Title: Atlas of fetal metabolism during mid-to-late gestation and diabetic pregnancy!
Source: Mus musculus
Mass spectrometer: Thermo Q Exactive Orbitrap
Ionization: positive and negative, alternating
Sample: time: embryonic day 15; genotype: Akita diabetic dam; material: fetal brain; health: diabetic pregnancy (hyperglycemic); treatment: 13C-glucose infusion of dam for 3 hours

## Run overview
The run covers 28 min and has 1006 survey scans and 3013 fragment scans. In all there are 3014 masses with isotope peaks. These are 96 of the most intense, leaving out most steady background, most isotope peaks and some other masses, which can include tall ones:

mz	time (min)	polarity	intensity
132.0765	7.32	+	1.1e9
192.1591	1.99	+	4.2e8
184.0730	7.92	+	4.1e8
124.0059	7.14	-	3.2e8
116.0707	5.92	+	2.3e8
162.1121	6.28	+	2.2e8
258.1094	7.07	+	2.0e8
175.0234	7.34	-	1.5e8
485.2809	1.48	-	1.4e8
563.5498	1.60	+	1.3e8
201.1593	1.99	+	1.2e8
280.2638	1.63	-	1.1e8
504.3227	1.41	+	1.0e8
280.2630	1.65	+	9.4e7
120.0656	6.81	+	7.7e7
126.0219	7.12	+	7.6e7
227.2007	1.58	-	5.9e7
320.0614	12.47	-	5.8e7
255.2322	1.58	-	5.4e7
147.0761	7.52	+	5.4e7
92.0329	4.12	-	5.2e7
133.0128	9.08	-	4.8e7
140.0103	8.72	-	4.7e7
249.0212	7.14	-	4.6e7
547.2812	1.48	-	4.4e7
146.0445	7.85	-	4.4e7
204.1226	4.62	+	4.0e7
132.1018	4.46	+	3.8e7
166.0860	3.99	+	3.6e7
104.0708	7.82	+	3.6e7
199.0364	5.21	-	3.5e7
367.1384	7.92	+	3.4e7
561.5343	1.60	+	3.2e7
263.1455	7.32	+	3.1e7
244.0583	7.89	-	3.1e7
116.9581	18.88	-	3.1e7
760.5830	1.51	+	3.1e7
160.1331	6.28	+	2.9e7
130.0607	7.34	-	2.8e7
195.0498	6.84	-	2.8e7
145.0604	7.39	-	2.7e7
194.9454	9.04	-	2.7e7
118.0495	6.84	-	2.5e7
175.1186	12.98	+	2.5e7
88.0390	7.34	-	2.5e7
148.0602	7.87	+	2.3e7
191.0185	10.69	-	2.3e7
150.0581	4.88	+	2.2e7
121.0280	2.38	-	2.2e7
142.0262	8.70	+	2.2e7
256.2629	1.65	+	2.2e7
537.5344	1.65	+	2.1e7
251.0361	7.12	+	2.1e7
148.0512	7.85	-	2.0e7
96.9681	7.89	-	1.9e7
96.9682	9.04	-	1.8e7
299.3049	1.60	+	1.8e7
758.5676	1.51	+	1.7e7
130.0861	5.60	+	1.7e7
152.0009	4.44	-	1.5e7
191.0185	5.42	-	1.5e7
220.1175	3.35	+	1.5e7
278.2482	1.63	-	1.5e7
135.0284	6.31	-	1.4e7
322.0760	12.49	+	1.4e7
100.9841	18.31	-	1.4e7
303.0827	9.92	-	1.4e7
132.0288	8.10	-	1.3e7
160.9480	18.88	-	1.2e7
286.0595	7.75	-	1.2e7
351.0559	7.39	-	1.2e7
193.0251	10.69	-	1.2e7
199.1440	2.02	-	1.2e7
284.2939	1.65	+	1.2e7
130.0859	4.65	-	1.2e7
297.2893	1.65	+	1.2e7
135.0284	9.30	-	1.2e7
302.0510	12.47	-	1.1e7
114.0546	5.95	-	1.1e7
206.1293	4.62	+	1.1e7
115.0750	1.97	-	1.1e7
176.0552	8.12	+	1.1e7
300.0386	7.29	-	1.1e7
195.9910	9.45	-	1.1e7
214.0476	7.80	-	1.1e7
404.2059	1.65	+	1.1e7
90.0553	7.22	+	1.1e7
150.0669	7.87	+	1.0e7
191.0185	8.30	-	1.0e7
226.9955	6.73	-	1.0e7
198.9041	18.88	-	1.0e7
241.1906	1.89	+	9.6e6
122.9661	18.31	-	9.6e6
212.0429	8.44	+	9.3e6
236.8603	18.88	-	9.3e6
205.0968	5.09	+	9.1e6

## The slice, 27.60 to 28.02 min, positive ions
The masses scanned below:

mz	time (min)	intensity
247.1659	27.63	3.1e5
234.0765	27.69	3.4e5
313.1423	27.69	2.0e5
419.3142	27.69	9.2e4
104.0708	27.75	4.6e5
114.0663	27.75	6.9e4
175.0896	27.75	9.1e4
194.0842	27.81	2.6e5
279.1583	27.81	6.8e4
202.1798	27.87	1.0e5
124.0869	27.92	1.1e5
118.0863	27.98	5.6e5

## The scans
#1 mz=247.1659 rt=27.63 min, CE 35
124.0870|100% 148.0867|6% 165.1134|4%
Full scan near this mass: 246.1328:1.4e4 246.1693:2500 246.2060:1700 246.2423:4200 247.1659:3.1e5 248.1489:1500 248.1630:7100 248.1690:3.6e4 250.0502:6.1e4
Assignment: Tentative composition C12H19N6+.
Annotated peaks:
m/z 124.0870 C6H10N3+
m/z 148.0867 C8H10N3+
m/z 165.1134 C8H13N4+

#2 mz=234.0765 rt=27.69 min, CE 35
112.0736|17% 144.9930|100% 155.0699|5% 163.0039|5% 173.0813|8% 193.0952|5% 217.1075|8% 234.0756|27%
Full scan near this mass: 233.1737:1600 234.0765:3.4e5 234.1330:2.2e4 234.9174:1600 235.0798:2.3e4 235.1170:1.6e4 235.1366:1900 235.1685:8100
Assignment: Tentatively C[N+](C)(CCO)CCCS(=O)(=O)[O-] (C7H17NO4S, [M+Na]+).
Candidates for C7H17NO4S [M+Na]+, with the chance of each:
C[N+](C)(CCO)CCCS(=O)(=O)[O-] (59%)
something else (41%)
Annotated peaks:
m/z 112.0736 C4H11NNaO+
m/z 144.9930 C3H6NaO3S+
m/z 163.0039 C3H8NaO4S+
m/z 234.0756 C7H17NNaO4S+ precursor

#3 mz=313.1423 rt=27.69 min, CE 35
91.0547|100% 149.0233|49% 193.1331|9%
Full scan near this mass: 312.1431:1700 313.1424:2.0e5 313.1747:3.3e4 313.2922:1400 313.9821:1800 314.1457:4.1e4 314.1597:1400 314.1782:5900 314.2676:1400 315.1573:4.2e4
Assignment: Likely Benzyl butyl phthalate, CCCCOC(=O)c1ccccc1C(=O)OCc1ccccc1 or a close isomer (C19H20O4, [M+H]+).
Annotated peaks:
m/z 91.0547 C7H7+
m/z 149.0233 C8H5O3+

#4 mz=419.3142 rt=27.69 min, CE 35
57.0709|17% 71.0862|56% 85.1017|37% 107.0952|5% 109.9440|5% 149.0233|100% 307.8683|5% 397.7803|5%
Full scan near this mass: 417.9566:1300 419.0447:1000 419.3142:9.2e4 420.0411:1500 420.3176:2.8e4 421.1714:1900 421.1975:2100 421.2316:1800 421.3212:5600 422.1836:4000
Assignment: Ranked ion formulas (unconfirmed): C26H43O4+, score 0.81. If C26H43O4+: fragments: 149.0233 C8H5O3+, 85.1017 C6H13+, 71.0862 C5H11+, 57.0709 C4H9+. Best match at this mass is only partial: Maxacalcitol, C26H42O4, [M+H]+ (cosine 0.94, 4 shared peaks).

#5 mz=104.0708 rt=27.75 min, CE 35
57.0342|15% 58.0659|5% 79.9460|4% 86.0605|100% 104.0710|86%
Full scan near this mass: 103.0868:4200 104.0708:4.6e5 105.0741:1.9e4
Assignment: Tentatively 3-aminoisobutanoic acid, CC(CN)C(=O)O (C4H9NO2, [M+H]+).
Candidates for C4H9NO2 [M+H]+, with the chance of each:
3-aminoisobutanoic acid, CC(CN)C(=O)O (62%)
something else (38%)
Annotated peaks:
m/z 57.0342 C3H5O+
m/z 58.0659 C3H8N+
m/z 86.0605 C4H8NO+
m/z 104.0710 C4H10NO2+ precursor

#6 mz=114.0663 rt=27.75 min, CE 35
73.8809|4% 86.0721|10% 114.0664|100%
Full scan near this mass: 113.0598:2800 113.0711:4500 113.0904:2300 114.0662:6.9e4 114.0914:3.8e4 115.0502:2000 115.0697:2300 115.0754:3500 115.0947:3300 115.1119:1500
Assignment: Ion C4H8N3O+, likely [M+H]+ of C4H7N3O; structure open. A better scan would help confirm this.
Candidates, with the chance of each:
Creatinine, CN1CC(=O)NC1=N as [M+H]+ (39%)
Creatine, CN(CC(=O)O)C(=N)N as [M+H-H2O]+ (5%)
2-amino-3-methylimidazol-4-ol, Cn1c(O)cnc1N as [M+H]+ (3%)
something else (53%)
Annotated peaks:
m/z 86.0721 C3H8N3+
m/z 114.0664 C4H8N3O+ precursor

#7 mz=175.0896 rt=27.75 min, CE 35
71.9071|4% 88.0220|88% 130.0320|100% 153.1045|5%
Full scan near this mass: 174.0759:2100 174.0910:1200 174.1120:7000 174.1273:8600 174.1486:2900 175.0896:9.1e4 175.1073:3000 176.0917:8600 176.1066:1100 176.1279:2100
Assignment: Ion C7H15N2OS+, likely [M+H]+ of C7H14N2OS; structure open. A better scan would help confirm this.
Candidates for C7H14N2OS [M+H]+, with the chance of each:
N,N-dimethylmorpholine-4-carbothioamide, CN(C)C(=S)N1CCOCC1 (27%)
1,1,3-trimethyl-3-(2-oxopropyl)thiourea, CC(=O)CN(C)C(=S)N(C)C (4%)
something else (69%)
Annotated peaks:
m/z 88.0220 C3H6NS+
m/z 130.0320 C5H8NOS+

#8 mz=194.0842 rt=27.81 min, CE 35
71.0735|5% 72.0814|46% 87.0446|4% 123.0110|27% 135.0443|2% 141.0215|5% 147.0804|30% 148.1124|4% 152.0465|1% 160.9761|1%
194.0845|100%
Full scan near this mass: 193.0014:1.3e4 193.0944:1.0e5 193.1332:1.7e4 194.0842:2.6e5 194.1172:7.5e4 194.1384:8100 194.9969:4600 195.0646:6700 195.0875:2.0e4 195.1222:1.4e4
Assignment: Ion C7H16NO3S+, likely [M+H-H2O]+ of C7H17NO4S; structure open. A better scan would help confirm this.
Candidates for C7H17NO4S [M+H-H2O]+, with the chance of each:
3-[2-hydroxypropyl(methyl)amino]propane-1-sulfonic acid, CC(O)CN(C)CCCS(=O)(=O)O (32%)
something else (68%)
Annotated peaks:
m/z 72.0814 C4H10N+
m/z 87.0446 C4H7O2+
m/z 123.0110 C3H7O3S+
m/z 194.0845 C7H16NO3S+ precursor

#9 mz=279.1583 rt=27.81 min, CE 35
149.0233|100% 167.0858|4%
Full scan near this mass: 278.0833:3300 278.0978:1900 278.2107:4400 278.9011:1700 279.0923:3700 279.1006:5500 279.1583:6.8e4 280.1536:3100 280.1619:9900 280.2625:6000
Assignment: Ion C16H23O4+, likely [M+H]+ of C16H22O4; structure open. Class: Benzene and substituted derivatives.
Candidates for C16H22O4 [M+H]+, with the chance of each:
Diisobutyl phthalate, CC(C)COC(=O)c1ccccc1C(=O)OCC(C)C (29%)
Dibutyl phthalate, CCCCOC(=O)c1ccccc1C(=O)OCCCC (7%)
Octyl hydrogen phthalate, CCCCCCCCOC(=O)c1ccccc1C(=O)O (4%)
something else (60%)
Annotated peaks:
m/z 149.0233 C8H5O3+
m/z 167.0858 C13H11+

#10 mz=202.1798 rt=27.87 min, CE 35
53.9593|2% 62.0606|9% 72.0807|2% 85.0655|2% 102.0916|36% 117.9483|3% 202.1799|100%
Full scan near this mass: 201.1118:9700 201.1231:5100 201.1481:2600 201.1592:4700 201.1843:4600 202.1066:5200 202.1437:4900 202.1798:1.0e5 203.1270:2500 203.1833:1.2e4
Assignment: [M+H]+ of C11H23NO2, probably 4-Hydroxy-1-(2-hydroxyethyl)-2,2,6,6-tetramethylpiperidine, CC1(C)CC(O)CC(C)(C)N1CCO. Class: Piperidines.
Candidates for C11H23NO2 [M+H]+, with the chance of each:
4-Hydroxy-1-(2-hydroxyethyl)-2,2,6,6-tetramethylpiperidine, CC1(C)CC(O)CC(C)(C)N1CCO (77%)
1-(2-hydroxyethyl)-2,2,5,6-tetramethylpiperidin-4-ol, CC1C(O)CC(C)(C)N(CCO)C1C (4%)
1-(2-hydroxyethyl)-2,2,5,5-tetramethylpiperidin-4-ol, CC1(C)CN(CCO)C(C)(C)CC1O (4%)
something else (15%)
Annotated peaks:
m/z 62.0606 C2H8NO+
m/z 72.0807 C4H10N+
m/z 85.0655 C5H9O+
m/z 102.0916 C5H12NO+
m/z 202.1799 C11H24NO2+ precursor

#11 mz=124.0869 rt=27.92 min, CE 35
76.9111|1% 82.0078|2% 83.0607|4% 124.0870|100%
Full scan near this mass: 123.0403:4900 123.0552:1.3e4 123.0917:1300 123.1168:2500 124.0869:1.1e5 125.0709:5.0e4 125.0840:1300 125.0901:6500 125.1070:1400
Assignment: Tentative composition C6H10N3+. May be an in-source fragment.
Annotated peaks:
m/z 83.0607 C4H7N2+
m/z 124.0870 C6H10N3+ precursor

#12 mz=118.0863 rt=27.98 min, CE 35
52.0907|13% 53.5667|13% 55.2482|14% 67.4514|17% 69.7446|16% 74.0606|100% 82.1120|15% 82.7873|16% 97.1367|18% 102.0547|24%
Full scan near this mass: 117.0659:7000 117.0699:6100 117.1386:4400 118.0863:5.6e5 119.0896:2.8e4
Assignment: Composition C5H12NO2+; not identified further.
Annotated peaks:
m/z 74.0606 C3H8NO+
m/z 102.0547 C4H8NO2+

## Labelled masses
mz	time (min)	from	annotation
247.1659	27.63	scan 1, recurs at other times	tentatively C12H19N6+ (perhaps background, or a peak's tail)
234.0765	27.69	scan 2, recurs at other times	tentatively C[N+](C)(CCO)CCCS(=O)(=O)[O-], C7H17NO4S [M+Na]+, usually a lab contaminant (perhaps background, or a peak's tail)
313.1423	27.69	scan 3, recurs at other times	likely Benzyl butyl phthalate or an isomer, C19H20O4 [M+H]+, usually a lab contaminant (perhaps background, or a peak's tail)
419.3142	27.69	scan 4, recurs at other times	unassigned (perhaps background, or a peak's tail)
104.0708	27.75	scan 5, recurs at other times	tentatively 3-aminoisobutanoic acid, C4H9NO2 [M+H]+ (perhaps background, or a peak's tail)
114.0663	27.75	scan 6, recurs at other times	probably C4H7N3O [M+H]+ (perhaps background, or a peak's tail)
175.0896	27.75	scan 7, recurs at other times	probably C7H14N2OS [M+H]+ (perhaps background, or a peak's tail)
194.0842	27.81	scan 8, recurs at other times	probably C7H17NO4S [M+H-H2O]+ (perhaps background, or a peak's tail)
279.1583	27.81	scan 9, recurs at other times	probably C16H22O4 [M+H]+ (perhaps background, or a peak's tail)
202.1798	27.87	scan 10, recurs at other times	likely 4-Hydroxy-1-(2-hydroxyethyl)-2,2,6,6-tetramethylpiperidine, C11H23NO2 [M+H]+, usually a lab contaminant (perhaps background, or a peak's tail)
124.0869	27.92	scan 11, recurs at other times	tentatively C6H10N3+ (perhaps background, or a peak's tail)
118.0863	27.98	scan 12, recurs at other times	C5H12NO2+ (perhaps background, or a peak's tail)